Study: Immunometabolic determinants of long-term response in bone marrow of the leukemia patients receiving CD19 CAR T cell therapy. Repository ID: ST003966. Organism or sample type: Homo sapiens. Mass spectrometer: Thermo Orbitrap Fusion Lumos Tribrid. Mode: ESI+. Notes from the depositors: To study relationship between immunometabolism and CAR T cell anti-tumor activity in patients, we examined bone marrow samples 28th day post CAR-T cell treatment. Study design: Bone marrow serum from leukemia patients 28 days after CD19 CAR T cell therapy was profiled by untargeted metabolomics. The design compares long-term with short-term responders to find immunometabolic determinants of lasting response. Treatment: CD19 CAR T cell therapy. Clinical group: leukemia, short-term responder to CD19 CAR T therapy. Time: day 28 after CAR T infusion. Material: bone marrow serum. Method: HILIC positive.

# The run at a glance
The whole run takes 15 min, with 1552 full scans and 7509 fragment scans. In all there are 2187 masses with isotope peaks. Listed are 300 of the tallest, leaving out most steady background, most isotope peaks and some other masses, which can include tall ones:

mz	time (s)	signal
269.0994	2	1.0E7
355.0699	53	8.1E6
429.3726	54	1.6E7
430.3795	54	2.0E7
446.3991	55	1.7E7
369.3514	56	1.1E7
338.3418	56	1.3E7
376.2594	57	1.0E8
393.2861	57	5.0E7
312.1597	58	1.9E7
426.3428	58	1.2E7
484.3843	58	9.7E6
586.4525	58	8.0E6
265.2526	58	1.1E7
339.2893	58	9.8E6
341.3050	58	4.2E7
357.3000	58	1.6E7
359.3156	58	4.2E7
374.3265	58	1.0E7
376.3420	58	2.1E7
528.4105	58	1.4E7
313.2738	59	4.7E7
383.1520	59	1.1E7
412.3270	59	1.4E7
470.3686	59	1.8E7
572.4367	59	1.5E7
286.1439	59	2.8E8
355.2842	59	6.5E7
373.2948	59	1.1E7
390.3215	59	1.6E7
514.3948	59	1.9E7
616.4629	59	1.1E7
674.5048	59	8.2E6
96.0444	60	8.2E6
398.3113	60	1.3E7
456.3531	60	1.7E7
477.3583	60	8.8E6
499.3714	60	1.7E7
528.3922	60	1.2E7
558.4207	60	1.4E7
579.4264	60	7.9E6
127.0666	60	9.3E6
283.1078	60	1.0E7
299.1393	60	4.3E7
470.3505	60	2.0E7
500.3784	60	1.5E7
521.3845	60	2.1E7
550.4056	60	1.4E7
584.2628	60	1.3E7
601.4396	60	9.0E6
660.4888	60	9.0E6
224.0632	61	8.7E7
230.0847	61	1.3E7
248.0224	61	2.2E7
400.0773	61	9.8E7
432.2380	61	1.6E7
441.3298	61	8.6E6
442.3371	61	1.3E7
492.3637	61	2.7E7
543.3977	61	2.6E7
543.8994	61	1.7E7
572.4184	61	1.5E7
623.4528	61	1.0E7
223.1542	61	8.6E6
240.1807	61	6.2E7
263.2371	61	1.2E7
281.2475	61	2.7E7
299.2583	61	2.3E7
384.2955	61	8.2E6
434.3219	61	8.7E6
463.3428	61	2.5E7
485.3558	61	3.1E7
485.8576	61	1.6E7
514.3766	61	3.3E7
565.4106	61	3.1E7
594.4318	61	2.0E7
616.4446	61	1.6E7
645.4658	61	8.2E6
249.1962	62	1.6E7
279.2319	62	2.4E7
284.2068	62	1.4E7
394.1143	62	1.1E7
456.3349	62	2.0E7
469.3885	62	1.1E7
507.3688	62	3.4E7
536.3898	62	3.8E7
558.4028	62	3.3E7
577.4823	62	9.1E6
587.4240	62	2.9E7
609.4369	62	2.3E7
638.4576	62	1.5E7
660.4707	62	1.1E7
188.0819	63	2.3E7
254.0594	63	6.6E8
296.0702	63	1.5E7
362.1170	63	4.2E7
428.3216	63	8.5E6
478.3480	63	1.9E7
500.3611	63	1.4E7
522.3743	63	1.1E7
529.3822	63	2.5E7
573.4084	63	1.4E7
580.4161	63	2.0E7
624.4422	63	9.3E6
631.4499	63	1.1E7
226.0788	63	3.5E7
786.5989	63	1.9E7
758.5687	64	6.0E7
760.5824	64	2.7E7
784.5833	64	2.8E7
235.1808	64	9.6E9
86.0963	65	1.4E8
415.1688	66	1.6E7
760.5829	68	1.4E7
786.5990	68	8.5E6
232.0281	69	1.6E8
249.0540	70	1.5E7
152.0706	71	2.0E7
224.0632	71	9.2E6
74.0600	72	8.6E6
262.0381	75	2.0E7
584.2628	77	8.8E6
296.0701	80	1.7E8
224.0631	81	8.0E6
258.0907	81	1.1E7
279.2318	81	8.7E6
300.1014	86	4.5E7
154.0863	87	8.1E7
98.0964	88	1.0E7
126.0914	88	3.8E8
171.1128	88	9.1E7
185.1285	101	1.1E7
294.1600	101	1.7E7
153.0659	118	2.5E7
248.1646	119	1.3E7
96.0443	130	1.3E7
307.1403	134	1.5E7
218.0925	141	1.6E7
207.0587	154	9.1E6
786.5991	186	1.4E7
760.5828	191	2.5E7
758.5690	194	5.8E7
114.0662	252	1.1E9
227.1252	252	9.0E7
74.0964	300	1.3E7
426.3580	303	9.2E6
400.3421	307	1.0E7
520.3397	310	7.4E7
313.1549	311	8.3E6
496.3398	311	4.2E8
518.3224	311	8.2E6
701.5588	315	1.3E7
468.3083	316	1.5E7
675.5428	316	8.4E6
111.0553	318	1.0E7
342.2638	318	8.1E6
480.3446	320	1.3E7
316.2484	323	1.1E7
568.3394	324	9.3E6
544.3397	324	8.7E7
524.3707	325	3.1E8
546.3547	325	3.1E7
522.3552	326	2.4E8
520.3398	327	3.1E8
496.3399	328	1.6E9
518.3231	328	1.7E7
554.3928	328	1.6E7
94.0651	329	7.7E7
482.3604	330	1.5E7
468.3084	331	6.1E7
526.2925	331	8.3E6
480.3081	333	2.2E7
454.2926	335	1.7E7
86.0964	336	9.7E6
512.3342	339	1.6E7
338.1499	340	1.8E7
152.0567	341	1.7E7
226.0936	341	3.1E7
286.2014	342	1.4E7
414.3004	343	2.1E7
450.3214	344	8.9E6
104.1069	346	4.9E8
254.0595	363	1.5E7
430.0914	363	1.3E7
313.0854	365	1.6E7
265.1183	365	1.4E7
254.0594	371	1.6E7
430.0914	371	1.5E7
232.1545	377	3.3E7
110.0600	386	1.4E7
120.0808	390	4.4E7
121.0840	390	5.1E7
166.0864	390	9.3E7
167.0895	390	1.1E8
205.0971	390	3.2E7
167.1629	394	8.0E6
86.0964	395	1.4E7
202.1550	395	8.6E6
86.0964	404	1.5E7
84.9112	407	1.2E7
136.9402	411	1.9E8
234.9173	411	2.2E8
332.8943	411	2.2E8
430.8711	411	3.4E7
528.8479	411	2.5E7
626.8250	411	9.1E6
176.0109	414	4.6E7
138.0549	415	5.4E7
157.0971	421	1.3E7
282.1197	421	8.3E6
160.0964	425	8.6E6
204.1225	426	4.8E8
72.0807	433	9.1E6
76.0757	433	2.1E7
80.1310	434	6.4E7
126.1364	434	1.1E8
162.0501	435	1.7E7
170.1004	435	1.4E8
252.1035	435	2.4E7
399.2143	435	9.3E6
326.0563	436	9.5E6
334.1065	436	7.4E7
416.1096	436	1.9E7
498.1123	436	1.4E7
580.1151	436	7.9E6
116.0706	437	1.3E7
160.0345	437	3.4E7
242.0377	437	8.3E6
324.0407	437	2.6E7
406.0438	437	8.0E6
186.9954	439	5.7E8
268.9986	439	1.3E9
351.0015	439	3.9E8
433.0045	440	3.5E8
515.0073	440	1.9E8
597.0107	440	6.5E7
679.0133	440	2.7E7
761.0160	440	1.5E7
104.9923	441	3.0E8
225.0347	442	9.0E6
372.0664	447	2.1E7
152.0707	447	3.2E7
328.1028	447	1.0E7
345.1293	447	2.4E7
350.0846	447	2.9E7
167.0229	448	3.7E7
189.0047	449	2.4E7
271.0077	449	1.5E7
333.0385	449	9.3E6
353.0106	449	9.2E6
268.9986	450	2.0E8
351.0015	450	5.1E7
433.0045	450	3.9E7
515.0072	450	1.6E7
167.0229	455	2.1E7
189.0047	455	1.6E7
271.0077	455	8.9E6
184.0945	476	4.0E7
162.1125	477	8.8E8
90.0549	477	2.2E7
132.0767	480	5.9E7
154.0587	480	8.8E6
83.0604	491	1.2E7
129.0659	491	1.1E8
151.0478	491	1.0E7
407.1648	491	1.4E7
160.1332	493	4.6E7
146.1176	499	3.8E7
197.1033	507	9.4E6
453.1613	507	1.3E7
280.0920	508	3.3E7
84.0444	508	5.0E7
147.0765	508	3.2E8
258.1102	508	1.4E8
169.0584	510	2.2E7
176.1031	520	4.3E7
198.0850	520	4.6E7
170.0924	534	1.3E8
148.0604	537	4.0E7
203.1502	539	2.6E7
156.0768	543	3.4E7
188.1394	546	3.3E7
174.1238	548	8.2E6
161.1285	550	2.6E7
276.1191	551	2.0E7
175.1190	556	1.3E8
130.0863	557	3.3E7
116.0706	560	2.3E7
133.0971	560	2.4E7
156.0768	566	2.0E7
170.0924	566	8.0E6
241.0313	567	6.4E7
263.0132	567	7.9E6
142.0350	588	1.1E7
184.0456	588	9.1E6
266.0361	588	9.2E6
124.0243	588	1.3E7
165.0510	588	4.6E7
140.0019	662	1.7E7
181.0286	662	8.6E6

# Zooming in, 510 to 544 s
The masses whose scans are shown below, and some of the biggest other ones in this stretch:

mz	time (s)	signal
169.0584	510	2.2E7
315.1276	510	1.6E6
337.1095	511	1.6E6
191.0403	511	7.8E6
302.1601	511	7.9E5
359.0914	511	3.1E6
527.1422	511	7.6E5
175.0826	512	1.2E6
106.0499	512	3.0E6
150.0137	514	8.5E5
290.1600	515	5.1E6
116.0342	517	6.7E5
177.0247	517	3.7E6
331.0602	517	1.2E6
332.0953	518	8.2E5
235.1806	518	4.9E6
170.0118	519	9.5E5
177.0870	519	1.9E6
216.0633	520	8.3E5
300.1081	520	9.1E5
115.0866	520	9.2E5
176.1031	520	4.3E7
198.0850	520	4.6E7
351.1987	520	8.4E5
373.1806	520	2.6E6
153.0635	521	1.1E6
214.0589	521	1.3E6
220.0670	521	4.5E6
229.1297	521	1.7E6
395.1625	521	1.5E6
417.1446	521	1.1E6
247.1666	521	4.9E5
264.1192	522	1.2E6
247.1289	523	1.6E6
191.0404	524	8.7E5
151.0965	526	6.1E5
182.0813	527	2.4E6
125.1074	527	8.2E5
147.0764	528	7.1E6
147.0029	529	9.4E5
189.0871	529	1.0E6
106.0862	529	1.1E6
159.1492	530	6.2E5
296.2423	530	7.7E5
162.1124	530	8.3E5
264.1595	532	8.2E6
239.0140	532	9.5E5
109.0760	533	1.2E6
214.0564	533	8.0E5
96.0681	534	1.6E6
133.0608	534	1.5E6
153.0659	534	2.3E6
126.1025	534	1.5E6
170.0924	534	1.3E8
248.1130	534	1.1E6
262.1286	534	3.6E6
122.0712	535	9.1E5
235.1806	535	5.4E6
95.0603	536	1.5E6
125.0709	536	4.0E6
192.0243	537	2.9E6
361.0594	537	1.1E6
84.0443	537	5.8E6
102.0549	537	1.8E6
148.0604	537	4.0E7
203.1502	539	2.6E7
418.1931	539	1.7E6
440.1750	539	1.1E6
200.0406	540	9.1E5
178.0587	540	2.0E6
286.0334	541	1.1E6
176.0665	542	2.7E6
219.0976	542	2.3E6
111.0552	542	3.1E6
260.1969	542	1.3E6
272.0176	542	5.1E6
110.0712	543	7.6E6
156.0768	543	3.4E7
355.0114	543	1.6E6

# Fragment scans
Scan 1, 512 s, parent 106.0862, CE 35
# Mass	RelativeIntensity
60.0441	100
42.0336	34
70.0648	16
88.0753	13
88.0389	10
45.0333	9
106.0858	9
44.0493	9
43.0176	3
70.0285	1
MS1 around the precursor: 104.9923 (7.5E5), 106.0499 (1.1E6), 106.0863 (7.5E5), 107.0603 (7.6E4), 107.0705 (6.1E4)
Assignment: Ion C4H12NO2+, likely [M+H]+ of C4H11NO2; structure open.
Candidates for C4H11NO2 [M+H]+, with the chance of each: Diethanolamine, OCCNCCO, p=13%; something else, p=87%
Peak formulas, by exact mass: 42.0336 = C2H4N+; 44.0493 = C2H6N+; 45.0333 = C2H5O+; 60.0441 = C2H6NO+; 70.0648 = C4H8N+; 88.0753 = C4H10NO+; 106.0858 = C4H12NO2+ precursor

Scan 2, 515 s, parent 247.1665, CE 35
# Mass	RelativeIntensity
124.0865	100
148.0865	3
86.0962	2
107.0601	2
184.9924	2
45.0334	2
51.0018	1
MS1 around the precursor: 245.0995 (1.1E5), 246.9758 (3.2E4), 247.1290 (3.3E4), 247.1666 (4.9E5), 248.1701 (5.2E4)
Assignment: Tentative composition C12H19N6+.
Peak formulas, by exact mass: 124.0865 = C6H10N3+

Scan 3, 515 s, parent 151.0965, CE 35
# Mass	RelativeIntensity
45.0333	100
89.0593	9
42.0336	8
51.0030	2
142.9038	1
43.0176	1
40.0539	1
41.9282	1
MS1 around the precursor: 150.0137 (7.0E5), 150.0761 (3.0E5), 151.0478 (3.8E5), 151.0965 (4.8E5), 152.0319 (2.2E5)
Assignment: [M+H]+ of C6H14O4, probably Triethylene glycol, OCCOCCOCCO. Likely class: Organooxygen compounds.
Candidates for C6H14O4 [M+H]+, with the chance of each: Triethylene glycol, OCCOCCOCCO, p=77%; something else, p=23%
Peak formulas, by exact mass: 45.0333 = C2H5O+; 89.0593 = C4H9O2+ from *CCOCCO

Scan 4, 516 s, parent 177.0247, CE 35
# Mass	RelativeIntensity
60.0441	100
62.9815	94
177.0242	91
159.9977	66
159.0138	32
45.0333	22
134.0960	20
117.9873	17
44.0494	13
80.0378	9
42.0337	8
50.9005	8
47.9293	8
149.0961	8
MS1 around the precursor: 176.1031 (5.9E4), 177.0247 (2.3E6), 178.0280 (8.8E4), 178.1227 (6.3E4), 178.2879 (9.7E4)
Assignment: Losses from the precursor: NH3 to 159.9977, H2O to 159.0138.

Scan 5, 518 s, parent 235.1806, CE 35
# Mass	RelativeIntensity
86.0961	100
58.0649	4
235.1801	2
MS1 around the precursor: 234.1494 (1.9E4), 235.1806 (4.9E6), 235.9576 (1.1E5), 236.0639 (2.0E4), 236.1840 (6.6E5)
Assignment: Ion C14H23N2O+, likely [M+H]+ of C14H22N2O; structure open.
Peak formulas, by exact mass: 86.0961 = C5H12N+; 235.1801 = C14H23N2O+ precursor

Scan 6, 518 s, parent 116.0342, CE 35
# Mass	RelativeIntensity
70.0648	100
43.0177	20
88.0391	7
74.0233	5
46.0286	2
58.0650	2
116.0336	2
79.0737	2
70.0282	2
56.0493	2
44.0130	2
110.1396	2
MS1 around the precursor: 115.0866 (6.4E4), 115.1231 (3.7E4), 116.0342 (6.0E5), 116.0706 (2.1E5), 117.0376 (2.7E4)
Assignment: Ion formula C4H6NO3+; adduct and structure open. Some main peaks are unassigned, so the spectrum may be mixed.

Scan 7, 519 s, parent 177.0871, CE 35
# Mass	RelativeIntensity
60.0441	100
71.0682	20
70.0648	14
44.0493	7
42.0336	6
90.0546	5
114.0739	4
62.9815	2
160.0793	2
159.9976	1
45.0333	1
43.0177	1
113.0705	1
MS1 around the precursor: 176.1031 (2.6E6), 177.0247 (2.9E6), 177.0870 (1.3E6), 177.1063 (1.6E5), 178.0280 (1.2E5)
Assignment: [M+H]+ of C6H12N2O4; a weak lead is H-ser-ala-oh, CC(NC(=O)C(N)CO)C(=O)O or something close to it. The spectrum may be mixed.
Peak formulas, by exact mass: 42.0336 = C2H4N+; 44.0493 = C2H6N+; 60.0441 = C2H6NO+; 70.0648 = C4H8N+; 90.0546 = C3H8NO2+

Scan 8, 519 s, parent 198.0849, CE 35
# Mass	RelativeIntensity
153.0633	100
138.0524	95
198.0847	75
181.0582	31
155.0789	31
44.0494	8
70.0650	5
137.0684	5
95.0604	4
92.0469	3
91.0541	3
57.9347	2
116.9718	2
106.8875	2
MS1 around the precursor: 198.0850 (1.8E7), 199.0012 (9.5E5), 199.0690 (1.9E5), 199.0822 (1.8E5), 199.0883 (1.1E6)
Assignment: Level 2: Citrulline | C6H13N3O3 | [M+Na]+ | N(CCCC(N)C(=O)O)C(N)=O. Compound class: Carboxylic acids and derivatives.
Peak formulas, by exact mass: 92.0469 = C4H7NNa+; 137.0684 = C5H10N2NaO+; 138.0524 = C5H9NNaO2+; 153.0633 = C5H10N2NaO2+; 155.0789 = C5H12N2NaO2+; 181.0582 = C6H10N2NaO3+; 198.0847 = C6H13N3NaO3+ precursor

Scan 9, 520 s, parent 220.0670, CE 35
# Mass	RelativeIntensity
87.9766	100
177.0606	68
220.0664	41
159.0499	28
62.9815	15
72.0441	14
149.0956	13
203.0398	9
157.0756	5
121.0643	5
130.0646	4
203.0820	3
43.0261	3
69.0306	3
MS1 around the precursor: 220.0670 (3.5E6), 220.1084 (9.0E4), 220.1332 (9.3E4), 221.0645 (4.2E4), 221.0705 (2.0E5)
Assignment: Elutes with scan 8, and together they fit one molecule, C6H13N3O3, as [M+Na]+ there and [M+2Na-H]+ here. From this scan alone: Losses from the precursor: HNCO to 177.0606. Fragments with one fitting formula: 157.0756 C10H9N2+.

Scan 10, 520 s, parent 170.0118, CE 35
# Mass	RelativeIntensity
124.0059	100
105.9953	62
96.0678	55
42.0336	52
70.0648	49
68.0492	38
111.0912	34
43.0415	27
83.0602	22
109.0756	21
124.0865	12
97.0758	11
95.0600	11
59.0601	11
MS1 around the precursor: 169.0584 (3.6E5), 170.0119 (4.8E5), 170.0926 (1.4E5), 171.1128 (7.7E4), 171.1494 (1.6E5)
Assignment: [M+H]+ of C3H7NO5S, probably cysteic acid, NC(CS(=O)(=O)O)C(=O)O. Some main peaks are unassigned, so the spectrum may be mixed.

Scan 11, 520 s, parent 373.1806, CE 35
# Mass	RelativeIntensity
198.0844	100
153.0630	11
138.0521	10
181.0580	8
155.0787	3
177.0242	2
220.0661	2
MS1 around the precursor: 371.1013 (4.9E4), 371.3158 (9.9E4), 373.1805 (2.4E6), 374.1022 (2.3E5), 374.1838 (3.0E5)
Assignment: Comes out with scan 8, and the two masses fit one molecule, C6H13N3O3, as [M+Na]+ there and [2M+Na]+ here. That would make the ion C12H26N6NaO6+.
Peak formulas, by exact mass: 138.0521 = C5H9NNaO2+; 153.0630 = C5H10N2NaO2+; 181.0580 = C6H10N2NaO3+; 198.0844 = C6H13N3NaO3+

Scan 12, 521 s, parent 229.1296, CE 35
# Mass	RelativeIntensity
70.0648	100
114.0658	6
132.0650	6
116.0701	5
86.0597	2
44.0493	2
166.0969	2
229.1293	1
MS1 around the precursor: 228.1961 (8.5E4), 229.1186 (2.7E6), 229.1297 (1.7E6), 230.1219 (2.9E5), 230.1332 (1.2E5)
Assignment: [M+H]+ of C9H16N4O3, probably CC1NC(=NCCCC(N)C(=O)O)N=C1O. Likely class: Carboxylic acids and derivatives. The spectrum may be mixed.
Candidates for C9H16N4O3 [M+H]+, with the chance of each: CC1NC(=NCCCC(N)C(=O)O)N=C1O, p=86%; something else, p=14%
Peak formulas, by exact mass: 70.0648 = C4H8N+; 114.0658 = C4H8N3O+ from *N=C1N=C(O)C(C)N1; 116.0701 = C5H10NO2+ from *CCCC(N)C(=O)O; 132.0650 = C5H10NO3+; 229.1293 = C9H17N4O3+ precursor

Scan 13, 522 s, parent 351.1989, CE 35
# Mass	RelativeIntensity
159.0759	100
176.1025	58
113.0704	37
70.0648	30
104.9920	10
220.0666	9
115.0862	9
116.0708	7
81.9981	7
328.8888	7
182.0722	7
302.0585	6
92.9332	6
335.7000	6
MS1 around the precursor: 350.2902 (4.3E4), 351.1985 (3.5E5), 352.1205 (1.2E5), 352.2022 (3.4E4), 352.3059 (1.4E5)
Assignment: Appears at about the same time as scan 8, and the two masses fit one molecule, C6H13N3O3, as [M+Na]+ there and [2M+H]+ here. So this ion is probably C12H27N6O6+.
Peak formulas, by exact mass: 70.0648 = C4H8N+; 113.0704 = C5H9N2O+; 115.0862 = C5H11N2O+; 116.0708 = C5H10NO2+; 159.0759 = C6H11N2O3+; 176.1025 = C6H14N3O3+; 220.0666 = C5H10N5O5+

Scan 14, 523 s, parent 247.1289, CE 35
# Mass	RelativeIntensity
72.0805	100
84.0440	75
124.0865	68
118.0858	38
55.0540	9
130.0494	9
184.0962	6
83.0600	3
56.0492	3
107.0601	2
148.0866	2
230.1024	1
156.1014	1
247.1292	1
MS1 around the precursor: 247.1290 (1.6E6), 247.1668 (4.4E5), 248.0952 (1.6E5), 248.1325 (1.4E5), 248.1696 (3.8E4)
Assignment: Ion C10H19N2O5+, likely [M+H]+ of C10H18N2O5; structure open. Likely class: Carboxylic acids and derivatives.
Candidates for C10H18N2O5 [M+H]+, with the chance of each: gamma-glutamylvaline, CC(C)C(NC(=O)CCC(N)C(=O)O)C(=O)O, p=46%; 2-amino-5-[[(1S)-1-carboxybutyl]amino]-5-oxopentanoic acid, CCCC(NC(=O)CCC(N)C(=O)O)C(=O)O, p=8%; H-glu-val-oh, CC(C)C(NC(=O)C(N)CCC(=O)O)C(=O)O, p=4%; something else, p=42%
Peak formulas, by exact mass: 55.0540 = C4H7+; 72.0805 = C4H10N+; 84.0440 = C4H6NO+; 118.0858 = C5H12NO2+; 130.0494 = C5H8NO3+; 184.0962 = C9H14NO3+; 247.1292 = C10H19N2O5+ precursor

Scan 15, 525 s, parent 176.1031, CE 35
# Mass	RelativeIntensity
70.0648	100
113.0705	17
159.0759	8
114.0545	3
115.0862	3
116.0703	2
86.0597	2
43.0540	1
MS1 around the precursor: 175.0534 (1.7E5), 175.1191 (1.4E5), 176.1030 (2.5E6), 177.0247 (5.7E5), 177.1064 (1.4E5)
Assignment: Appears at about the same time as scan 8, and the two masses fit one molecule, C6H13N3O3, as [M+Na]+ there and [M+H]+ here. Neutral formula C6H13N3O3 ([M+H]+); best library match Citrulline, SMILES NC(=O)NCCCC(N)C(=O)O.
Peak formulas, by exact mass: 43.0540 = C3H7+; 70.0648 = C4H8N+; 86.0597 = C4H8NO+; 113.0705 = C5H9N2O+; 114.0545 = C5H8NO2+; 116.0703 = C5H10NO2+ from *CCCC(N)C(=O)O; 159.0759 = C6H11N2O3+

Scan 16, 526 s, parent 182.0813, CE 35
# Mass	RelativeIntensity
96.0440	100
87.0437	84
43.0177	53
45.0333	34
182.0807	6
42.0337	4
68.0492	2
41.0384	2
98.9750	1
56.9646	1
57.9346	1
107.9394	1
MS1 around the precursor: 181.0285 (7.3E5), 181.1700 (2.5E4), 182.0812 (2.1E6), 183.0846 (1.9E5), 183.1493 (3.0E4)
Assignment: Tentative composition C9H12NO3+.
Peak formulas, by exact mass: 43.0177 = C2H3O+; 45.0333 = C2H5O+; 87.0437 = C4H7O2+; 96.0440 = C5H6NO+; 182.0807 = C9H12NO3+ precursor

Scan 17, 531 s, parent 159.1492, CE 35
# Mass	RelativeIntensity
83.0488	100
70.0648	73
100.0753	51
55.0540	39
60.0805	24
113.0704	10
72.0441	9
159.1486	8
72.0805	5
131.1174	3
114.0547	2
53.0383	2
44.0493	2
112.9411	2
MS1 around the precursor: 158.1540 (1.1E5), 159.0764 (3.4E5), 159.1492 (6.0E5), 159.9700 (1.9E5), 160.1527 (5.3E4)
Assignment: Ion formula C8H19N2O+; adduct and structure open.
Candidates for C8H19N2O [M]+, with the chance of each: (5-amino-5-oxopentyl)-trimethylazanium, C[N+](C)(C)CCCCC(N)=O, p=7%; (5-amino-5-oxopentan-2-yl)-trimethylazanium, CC(CCC(N)=O)[N+](C)(C)C, p=4%; CC(CC(N)=O)C[N+](C)(C)C (in silico), p=3%; something else, p=86%
Peak formulas, by exact mass: 55.0540 = C4H7+; 60.0805 = C3H10N+; 70.0648 = C4H8N+; 72.0441 = C3H6NO+; 72.0805 = C4H10N+; 83.0488 = C5H7O+; 100.0753 = C5H10NO+; 159.1486 = C8H19N2O+ precursor

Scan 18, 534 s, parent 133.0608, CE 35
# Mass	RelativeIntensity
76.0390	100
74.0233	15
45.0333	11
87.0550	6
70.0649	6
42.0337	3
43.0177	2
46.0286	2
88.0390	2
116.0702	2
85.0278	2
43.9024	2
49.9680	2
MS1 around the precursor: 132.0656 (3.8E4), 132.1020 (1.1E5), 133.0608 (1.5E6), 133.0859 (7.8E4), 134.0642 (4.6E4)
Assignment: Ion C4H9N2O3+, likely [M+H]+ of C4H8N2O3; structure open.
Candidates for C4H8N2O3 [M+H]+, with the chance of each: Glycyl-glycine, NCC(=O)NCC(=O)O, p=39%; something else, p=61%
Peak formulas, by exact mass: 45.0333 = C2H5O+; 74.0233 = C2H4NO2+; 76.0390 = C2H6NO2+; 87.0550 = C3H7N2O+

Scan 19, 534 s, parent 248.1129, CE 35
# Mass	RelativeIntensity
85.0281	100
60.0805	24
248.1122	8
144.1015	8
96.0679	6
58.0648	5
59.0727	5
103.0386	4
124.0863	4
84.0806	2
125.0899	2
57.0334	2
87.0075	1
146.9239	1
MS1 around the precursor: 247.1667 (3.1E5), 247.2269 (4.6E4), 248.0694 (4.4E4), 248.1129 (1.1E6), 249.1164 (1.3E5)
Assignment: C10H17NO6, seen as [M+H]+. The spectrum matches Malonylcarnitine, C[N+](C)(C)CC(CC(=O)[O-])OC(=O)CC(=O)O (MSI level 2). In shorthand, CAR 3:1;O2.
Peak formulas, by exact mass: 57.0334 = C3H5O+; 58.0648 = C3H8N+ dimethyliminium; 60.0805 = C3H10N+ protonated trimethylamine; 85.0281 = C4H5O2+ acylcarnitine marker; 144.1015 = C7H14NO2+ from *C(CC(=O)[O-])C[N+](C)(C)C; 248.1122 = C10H18NO6+ precursor

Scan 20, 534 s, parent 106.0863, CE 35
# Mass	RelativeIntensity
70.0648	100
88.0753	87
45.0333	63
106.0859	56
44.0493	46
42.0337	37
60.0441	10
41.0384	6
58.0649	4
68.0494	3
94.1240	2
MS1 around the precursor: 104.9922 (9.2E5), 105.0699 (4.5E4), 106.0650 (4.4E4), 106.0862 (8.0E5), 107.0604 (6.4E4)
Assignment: [M+H]+, C4H11NO2, OCCNCCO, Diethanolamine [level 2].
Peak formulas, by exact mass: 41.0384 = C3H5+; 42.0337 = C2H4N+; 44.0493 = C2H6N+; 45.0333 = C2H5O+; 70.0648 = C4H8N+; 88.0753 = C4H10NO+; 106.0859 = C4H12NO2+ precursor

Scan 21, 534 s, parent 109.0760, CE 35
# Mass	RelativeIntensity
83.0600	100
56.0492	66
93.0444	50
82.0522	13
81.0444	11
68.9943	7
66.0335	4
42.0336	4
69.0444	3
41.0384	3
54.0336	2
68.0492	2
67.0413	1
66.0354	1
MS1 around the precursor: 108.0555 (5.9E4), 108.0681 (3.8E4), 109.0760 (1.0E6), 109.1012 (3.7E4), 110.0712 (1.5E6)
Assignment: Ion formula C6H9N2+; adduct and structure open. Likely class: Azoles.
Peak formulas, by exact mass: 56.0492 = C3H6N+; 66.0335 = C4H4N+; 81.0444 = C4H5N2+; 83.0600 = C4H7N2+; 93.0444 = C5H5N2+

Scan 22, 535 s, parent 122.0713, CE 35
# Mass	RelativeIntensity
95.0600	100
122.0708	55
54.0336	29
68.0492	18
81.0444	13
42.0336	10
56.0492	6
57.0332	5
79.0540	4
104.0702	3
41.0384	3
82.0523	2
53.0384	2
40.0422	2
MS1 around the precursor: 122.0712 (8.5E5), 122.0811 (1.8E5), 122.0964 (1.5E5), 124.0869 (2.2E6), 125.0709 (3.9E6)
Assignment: Ion formula C6H8N3+; adduct and structure open.
Peak formulas, by exact mass: 42.0336 = C2H4N+; 54.0336 = C3H4N+; 56.0492 = C3H6N+; 68.0492 = C4H6N+; 81.0444 = C4H5N2+; 95.0600 = C5H7N2+; 122.0708 = C6H8N3+ precursor

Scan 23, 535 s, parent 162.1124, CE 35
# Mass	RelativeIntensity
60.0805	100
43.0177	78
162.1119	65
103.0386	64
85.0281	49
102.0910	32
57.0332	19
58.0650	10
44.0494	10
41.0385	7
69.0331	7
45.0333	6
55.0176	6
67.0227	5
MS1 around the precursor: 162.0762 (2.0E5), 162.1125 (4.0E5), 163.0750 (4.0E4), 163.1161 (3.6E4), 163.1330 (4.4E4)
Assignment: Ion formula C7H16NO3+; adduct and structure open. Likely class: Organonitrogen compounds.
Peak formulas, by exact mass: 41.0385 = C3H5+; 43.0177 = C2H3O+; 44.0494 = C2H6N+; 45.0333 = C2H5O+; 55.0176 = C3H3O+; 57.0332 = C3H5O+; 58.0650 = C3H8N+; 60.0805 = C3H10N+; 69.0331 = C4H5O+; 85.0281 = C4H5O2+; 102.0910 = C5H12NO+; 103.0386 = C4H7O3+; 162.1119 = C7H16NO3+ precursor

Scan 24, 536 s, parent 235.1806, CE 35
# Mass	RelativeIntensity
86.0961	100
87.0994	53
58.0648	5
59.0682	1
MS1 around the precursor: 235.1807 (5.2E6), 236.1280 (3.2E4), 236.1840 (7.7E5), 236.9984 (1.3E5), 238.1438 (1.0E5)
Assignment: Ion C14H23N2O+, likely [M+H]+ of C14H22N2O; structure open. Likely class: Benzene and substituted derivatives.
Peak formulas, by exact mass: 58.0648 = C3H8N+; 86.0961 = C5H12N+

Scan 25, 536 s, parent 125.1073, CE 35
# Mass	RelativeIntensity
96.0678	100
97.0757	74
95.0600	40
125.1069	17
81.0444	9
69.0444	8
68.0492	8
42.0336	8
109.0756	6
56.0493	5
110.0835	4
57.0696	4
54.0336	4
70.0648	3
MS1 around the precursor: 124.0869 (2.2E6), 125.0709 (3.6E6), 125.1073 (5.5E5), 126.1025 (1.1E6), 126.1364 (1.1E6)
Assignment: Ion formula C7H13N2+; adduct and structure open. Likely class: Azoles.
Peak formulas, by exact mass: 42.0336 = C2H4N+; 56.0493 = C3H6N+; 68.0492 = C4H6N+; 69.0444 = C3H5N2+; 81.0444 = C4H5N2+; 95.0600 = C5H7N2+; 97.0757 = C5H9N2+; 109.0756 = C6H9N2+; 125.1069 = C7H13N2+ precursor

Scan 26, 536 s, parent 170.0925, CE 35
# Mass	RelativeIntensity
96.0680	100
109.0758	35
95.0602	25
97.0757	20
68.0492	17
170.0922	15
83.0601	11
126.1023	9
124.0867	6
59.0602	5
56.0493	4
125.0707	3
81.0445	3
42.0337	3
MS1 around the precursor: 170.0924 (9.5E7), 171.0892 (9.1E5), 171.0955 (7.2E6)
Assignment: 3-methylhistidine, C7H11N3O2, [M+H]+, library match (level 2). SMILES C(N)(Cc1cncn1C)C(=O)O The isomer 1-Methyl-L-histidine (Cn1cnc(CC(N)C(=O)O)c1) fits about as well. Compound class: Organic acids and derivatives > Carboxylic acids and derivatives.
Peak formulas, by exact mass: 56.0493 = C3H6N+; 68.0492 = C4H6N+; 81.0445 = C4H5N2+; 83.0601 = C4H7N2+; 95.0602 = C5H7N2+; 97.0757 = C5H9N2+; 109.0758 = C6H9N2+; 125.0707 = C6H9N2O+; 126.1023 = C6H12N3+; 170.0922 = C7H12N3O2+ precursor

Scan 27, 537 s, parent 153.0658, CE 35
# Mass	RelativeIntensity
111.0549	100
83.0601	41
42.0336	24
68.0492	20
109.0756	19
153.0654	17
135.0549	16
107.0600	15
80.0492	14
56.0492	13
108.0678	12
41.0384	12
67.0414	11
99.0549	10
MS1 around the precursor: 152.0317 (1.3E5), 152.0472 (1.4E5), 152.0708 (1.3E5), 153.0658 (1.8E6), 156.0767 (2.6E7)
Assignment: Ion formula C7H9N2O2+; adduct and structure open.
Peak formulas, by exact mass: 41.0384 = C3H5+; 42.0336 = C2H4N+; 56.0492 = C3H6N+; 68.0492 = C4H6N+; 80.0492 = C5H6N+; 83.0601 = C4H7N2+; 99.0549 = C4H7N2O+; 107.0600 = C6H7N2+; 108.0678 = C6H8N2+•; 109.0756 = C6H9N2+; 111.0549 = C5H7N2O+; 135.0549 = C7H7N2O+; 153.0654 = C7H9N2O2+ precursor

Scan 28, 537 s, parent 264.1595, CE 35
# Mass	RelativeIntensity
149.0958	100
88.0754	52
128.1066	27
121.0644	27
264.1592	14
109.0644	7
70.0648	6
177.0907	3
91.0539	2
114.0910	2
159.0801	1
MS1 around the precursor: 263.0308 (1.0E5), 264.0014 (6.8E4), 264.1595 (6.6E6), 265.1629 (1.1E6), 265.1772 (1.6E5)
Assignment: Ion C15H22NO3+, likely [M+H]+ of C15H21NO3; structure open.
Candidates for C15H21NO3 [M+H]+, with the chance of each: 1-(4-methoxyphenyl)-2-methyl-2-morpholin-4-ylpropan-1-one, COc1ccc(C(=O)C(C)(C)N2CCOCC2)cc1, p=49%; 1-(3-methoxyphenyl)-2-methyl-2-morpholin-4-ylpropan-1-one, COc1cccc(C(=O)C(C)(C)N2CCOCC2)c1, p=26%; something else, p=25%
Peak formulas, by exact mass: 70.0648 = C4H8N+; 88.0754 = C4H10NO+; 109.0644 = C7H9O+; 121.0644 = C8H9O+; 128.1066 = C7H14NO+; 149.0958 = C10H13O+; 264.1592 = C15H22NO3+ precursor

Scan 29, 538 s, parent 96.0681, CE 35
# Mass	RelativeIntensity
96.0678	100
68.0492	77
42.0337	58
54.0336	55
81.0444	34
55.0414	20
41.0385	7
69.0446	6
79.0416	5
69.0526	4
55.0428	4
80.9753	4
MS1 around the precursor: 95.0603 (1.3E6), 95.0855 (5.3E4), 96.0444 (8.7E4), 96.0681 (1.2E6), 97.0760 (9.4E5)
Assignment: Elutes with scan 26, whose fragments include this mass, so it may be a piece formed before the scan. Going by this scan only: Fragments with one fitting formula: 81.0444 C4H5N2+, 69.0446 C3H5N2+, 68.0492 C4H6N+, 54.0336 C3H4N+, 42.0337 C2H4N+, 41.0385 C3H5+.

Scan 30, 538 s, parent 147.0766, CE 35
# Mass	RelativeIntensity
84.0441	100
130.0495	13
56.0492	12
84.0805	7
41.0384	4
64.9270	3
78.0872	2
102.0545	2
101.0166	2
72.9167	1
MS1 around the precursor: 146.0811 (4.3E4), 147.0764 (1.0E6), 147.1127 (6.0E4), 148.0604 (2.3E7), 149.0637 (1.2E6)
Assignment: Neutral formula C5H10N2O3 ([M+H]+); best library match Glutamine, SMILES OC(=O)C(N)CCC(=N)O.
Peak formulas, by exact mass: 56.0492 = C3H6N+; 84.0441 = C4H6NO+; 102.0545 = C4H8NO2+; 130.0495 = C5H8NO3+

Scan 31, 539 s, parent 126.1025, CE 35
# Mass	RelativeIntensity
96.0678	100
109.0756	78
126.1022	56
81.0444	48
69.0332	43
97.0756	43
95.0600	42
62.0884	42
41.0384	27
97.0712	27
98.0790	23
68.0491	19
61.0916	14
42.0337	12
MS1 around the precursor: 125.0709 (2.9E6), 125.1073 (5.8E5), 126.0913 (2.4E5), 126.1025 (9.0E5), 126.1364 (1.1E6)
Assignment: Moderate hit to 3-methylhistamine, Cn1cncc1CCN; C6H11N3 as [M+H]+. The formula is firmer than the structure.
Peak formulas, by exact mass: 41.0384 = C3H5+; 42.0337 = C2H4N+; 68.0491 = C4H6N+; 81.0444 = C4H5N2+; 95.0600 = C5H7N2+; 97.0756 = C5H9N2+; 109.0756 = C6H9N2+; 126.1022 = C6H12N3+ precursor

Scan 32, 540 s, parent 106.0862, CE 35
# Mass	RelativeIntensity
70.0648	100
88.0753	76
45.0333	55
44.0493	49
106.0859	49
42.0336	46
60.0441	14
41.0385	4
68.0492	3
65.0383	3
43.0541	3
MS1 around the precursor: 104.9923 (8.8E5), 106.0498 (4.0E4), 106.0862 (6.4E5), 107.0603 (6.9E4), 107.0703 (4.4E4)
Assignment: [M+H]+, C4H11NO2, OCCNCCO, Diethanolamine [level 2].
Peak formulas, by exact mass: 41.0385 = C3H5+; 42.0336 = C2H4N+; 43.0541 = C3H7+; 44.0493 = C2H6N+; 45.0333 = C2H5O+; 70.0648 = C4H8N+; 88.0753 = C4H10NO+; 106.0859 = C4H12NO2+ precursor

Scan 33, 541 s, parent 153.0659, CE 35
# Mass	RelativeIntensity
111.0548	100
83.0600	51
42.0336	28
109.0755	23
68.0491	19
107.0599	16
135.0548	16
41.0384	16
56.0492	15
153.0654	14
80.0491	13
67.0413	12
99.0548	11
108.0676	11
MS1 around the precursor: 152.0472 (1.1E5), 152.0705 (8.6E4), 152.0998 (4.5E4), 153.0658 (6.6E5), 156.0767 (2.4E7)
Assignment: Ion formula C7H9N2O2+; adduct and structure open.
Peak formulas, by exact mass: 41.0384 = C3H5+; 42.0336 = C2H4N+; 56.0492 = C3H6N+; 68.0491 = C4H6N+; 80.0491 = C5H6N+; 83.0600 = C4H7N2+; 99.0548 = C4H7N2O+; 107.0599 = C6H7N2+; 108.0676 = C6H8N2+•; 109.0755 = C6H9N2+; 111.0548 = C5H7N2O+; 135.0548 = C7H7N2O+; 153.0654 = C7H9N2O2+ precursor

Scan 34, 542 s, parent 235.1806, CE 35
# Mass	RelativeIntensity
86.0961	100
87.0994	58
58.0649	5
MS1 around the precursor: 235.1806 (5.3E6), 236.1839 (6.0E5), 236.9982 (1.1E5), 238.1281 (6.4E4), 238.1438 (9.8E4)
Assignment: Ion C14H23N2O+, likely [M+H]+ of C14H22N2O; structure open. Likely class: Benzene and substituted derivatives.
Peak formulas, by exact mass: 58.0649 = C3H8N+; 86.0961 = C5H12N+

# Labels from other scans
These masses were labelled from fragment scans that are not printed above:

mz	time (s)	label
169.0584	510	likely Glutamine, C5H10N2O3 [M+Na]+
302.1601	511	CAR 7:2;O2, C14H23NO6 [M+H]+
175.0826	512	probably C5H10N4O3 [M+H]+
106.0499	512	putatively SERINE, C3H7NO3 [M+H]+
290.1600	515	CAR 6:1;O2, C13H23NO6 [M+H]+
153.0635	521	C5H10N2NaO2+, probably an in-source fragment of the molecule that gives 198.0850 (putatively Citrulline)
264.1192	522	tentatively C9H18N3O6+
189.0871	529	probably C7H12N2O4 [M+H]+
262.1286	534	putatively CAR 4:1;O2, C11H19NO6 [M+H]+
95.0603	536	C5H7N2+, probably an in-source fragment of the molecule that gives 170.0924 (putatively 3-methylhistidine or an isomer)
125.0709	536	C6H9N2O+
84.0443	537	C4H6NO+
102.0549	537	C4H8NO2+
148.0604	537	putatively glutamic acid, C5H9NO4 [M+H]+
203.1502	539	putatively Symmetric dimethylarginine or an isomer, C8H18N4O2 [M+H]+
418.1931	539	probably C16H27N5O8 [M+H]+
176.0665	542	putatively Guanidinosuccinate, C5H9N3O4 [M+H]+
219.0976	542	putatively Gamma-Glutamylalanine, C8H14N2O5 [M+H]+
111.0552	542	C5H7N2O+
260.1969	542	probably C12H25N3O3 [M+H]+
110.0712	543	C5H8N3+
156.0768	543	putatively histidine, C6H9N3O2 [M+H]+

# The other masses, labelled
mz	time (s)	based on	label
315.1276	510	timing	probably [2M+Na]+ of the molecule that gives 169.0584 (likely Glutamine)
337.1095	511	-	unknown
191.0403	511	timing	probably [M+2Na-H]+ of the molecule that gives 169.0584 (likely Glutamine)
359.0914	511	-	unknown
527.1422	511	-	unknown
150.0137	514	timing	probably [M+2Na-H]+ of the molecule that gives 106.0499 (putatively SERINE)
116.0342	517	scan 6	probably C4H6NO3+ (the spectrum may be mixed)
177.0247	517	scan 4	unknown
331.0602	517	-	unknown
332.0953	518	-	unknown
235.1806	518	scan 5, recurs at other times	probably C14H22N2O [M+H]+ (perhaps background, or a peak's tail)
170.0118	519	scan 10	likely cysteic acid, C3H7NO5S [M+H]+ (the spectrum may be mixed)
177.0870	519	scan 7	tentatively H-ser-ala-oh or an isomer, C6H12N2O4 [M+H]+ (the spectrum may be mixed)
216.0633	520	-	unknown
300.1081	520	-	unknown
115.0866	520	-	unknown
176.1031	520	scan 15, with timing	probably [M+H]+ of the molecule that gives 198.0850 (putatively Citrulline)
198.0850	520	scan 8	putatively Citrulline, C6H13N3O3 [M+Na]+
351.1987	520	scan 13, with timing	probably [2M+H]+ of the molecule that gives 198.0850 (putatively Citrulline)
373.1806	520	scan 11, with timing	probably [2M+Na]+ of the molecule that gives 198.0850 (putatively Citrulline)
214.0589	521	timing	probably [M+K]+ of the molecule that gives 198.0850 (putatively Citrulline)
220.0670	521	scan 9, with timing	probably [M+2Na-H]+ of the molecule that gives 198.0850 (putatively Citrulline)
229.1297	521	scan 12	likely CC1NC(=NCCCC(N)C(=O)O)N=C1O, C9H16N4O3 [M+H]+ (the spectrum may be mixed)
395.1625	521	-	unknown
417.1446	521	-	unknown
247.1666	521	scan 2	tentatively C12H19N6+
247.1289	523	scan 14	probably C10H18N2O5 [M+H]+
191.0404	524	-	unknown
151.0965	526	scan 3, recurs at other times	likely Triethylene glycol, C6H14O4 [M+H]+, usually a lab contaminant (perhaps background, or a peak's tail)
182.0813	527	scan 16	tentatively C9H12NO3+
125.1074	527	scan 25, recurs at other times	C7H13N2+ (perhaps background, or a peak's tail)
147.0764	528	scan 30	putatively Glutamine, C5H10N2O3 [M+H]+
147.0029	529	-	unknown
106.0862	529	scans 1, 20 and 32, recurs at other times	putatively Diethanolamine, C4H11NO2 [M+H]+, usually a lab contaminant (perhaps background, or a peak's tail)
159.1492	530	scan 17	C8H19N2O+
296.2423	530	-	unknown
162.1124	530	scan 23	C7H16NO3+
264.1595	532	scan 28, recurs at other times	probably C15H21NO3 [M+H]+ (perhaps background, or a peak's tail)
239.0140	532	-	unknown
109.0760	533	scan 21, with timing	C6H9N2+, probably an in-source fragment of the molecule that gives 170.0924 (putatively 3-methylhistidine or an isomer)
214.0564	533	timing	probably [M+2Na-H]+ of the molecule that gives 170.0924 (putatively 3-methylhistidine or an isomer)
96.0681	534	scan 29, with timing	probably an in-source fragment of the molecule that gives 170.0924 (putatively 3-methylhistidine or an isomer)
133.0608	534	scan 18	probably C4H8N2O3 [M+H]+
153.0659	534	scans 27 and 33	C7H9N2O2+
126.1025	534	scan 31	tentatively 3-methylhistamine or an isomer, C6H11N3 [M+H]+
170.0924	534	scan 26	putatively 3-methylhistidine or an isomer, C7H11N3O2 [M+H]+
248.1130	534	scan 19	putatively Malonylcarnitine, C10H17NO6 [M+H]+
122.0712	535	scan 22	C6H8N3+
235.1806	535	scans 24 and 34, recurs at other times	probably C14H22N2O [M+H]+ (perhaps background, or a peak's tail)
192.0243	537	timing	probably [M+2Na-H]+ of the molecule that gives 148.0604 (putatively glutamic acid)
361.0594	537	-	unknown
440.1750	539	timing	probably [M+Na]+ of the molecule that gives 418.1931 (C16H27N5O8)
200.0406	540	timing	probably [M+2Na-H]+ of the molecule that gives 156.0768 (putatively histidine)
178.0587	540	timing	probably [M+Na]+ of the molecule that gives 156.0768 (putatively histidine)
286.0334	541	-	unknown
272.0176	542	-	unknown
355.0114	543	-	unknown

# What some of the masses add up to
- At 510 s, 3 masses probably come from one molecule, likely Glutamine (C5H10N2O3): 169.0584 [M+Na]+, 191.0403 [M+2Na-H]+ and 315.1276 [2M+Na]+.
- At 512 s, 2 masses probably come from one molecule, putatively SERINE (C3H7NO3): 106.0499 [M+H]+ and 150.0137 [M+2Na-H]+.
- At 520 s, 7 masses probably come from one molecule, putatively Citrulline (C6H13N3O3): 198.0850 [M+Na]+, 176.1031 [M+H]+, 214.0589 [M+K]+, 220.0670 [M+2Na-H]+, 351.1987 [2M+H]+, 373.1806 [2M+Na]+ and 153.0635 fragment.
- At 534 s, 5 masses probably come from one molecule, putatively 3-methylhistidine or an isomer (C7H11N3O2): 170.0924 [M+H]+, 214.0564 [M+2Na-H]+, 95.0603 fragment, 96.0681 fragment and 109.0760 fragment.
- At 537 s, 2 masses probably come from one molecule, putatively glutamic acid (C5H9NO4): 148.0604 [M+H]+ and 192.0243 [M+2Na-H]+.
- At 539 s, 2 masses probably come from one molecule, C16H27N5O8: 418.1931 [M+H]+ and 440.1750 [M+Na]+.
- At 543 s, 3 masses probably come from one molecule, putatively histidine (C6H9N3O2): 156.0768 [M+H]+, 178.0587 [M+Na]+ and 200.0406 [M+2Na-H]+.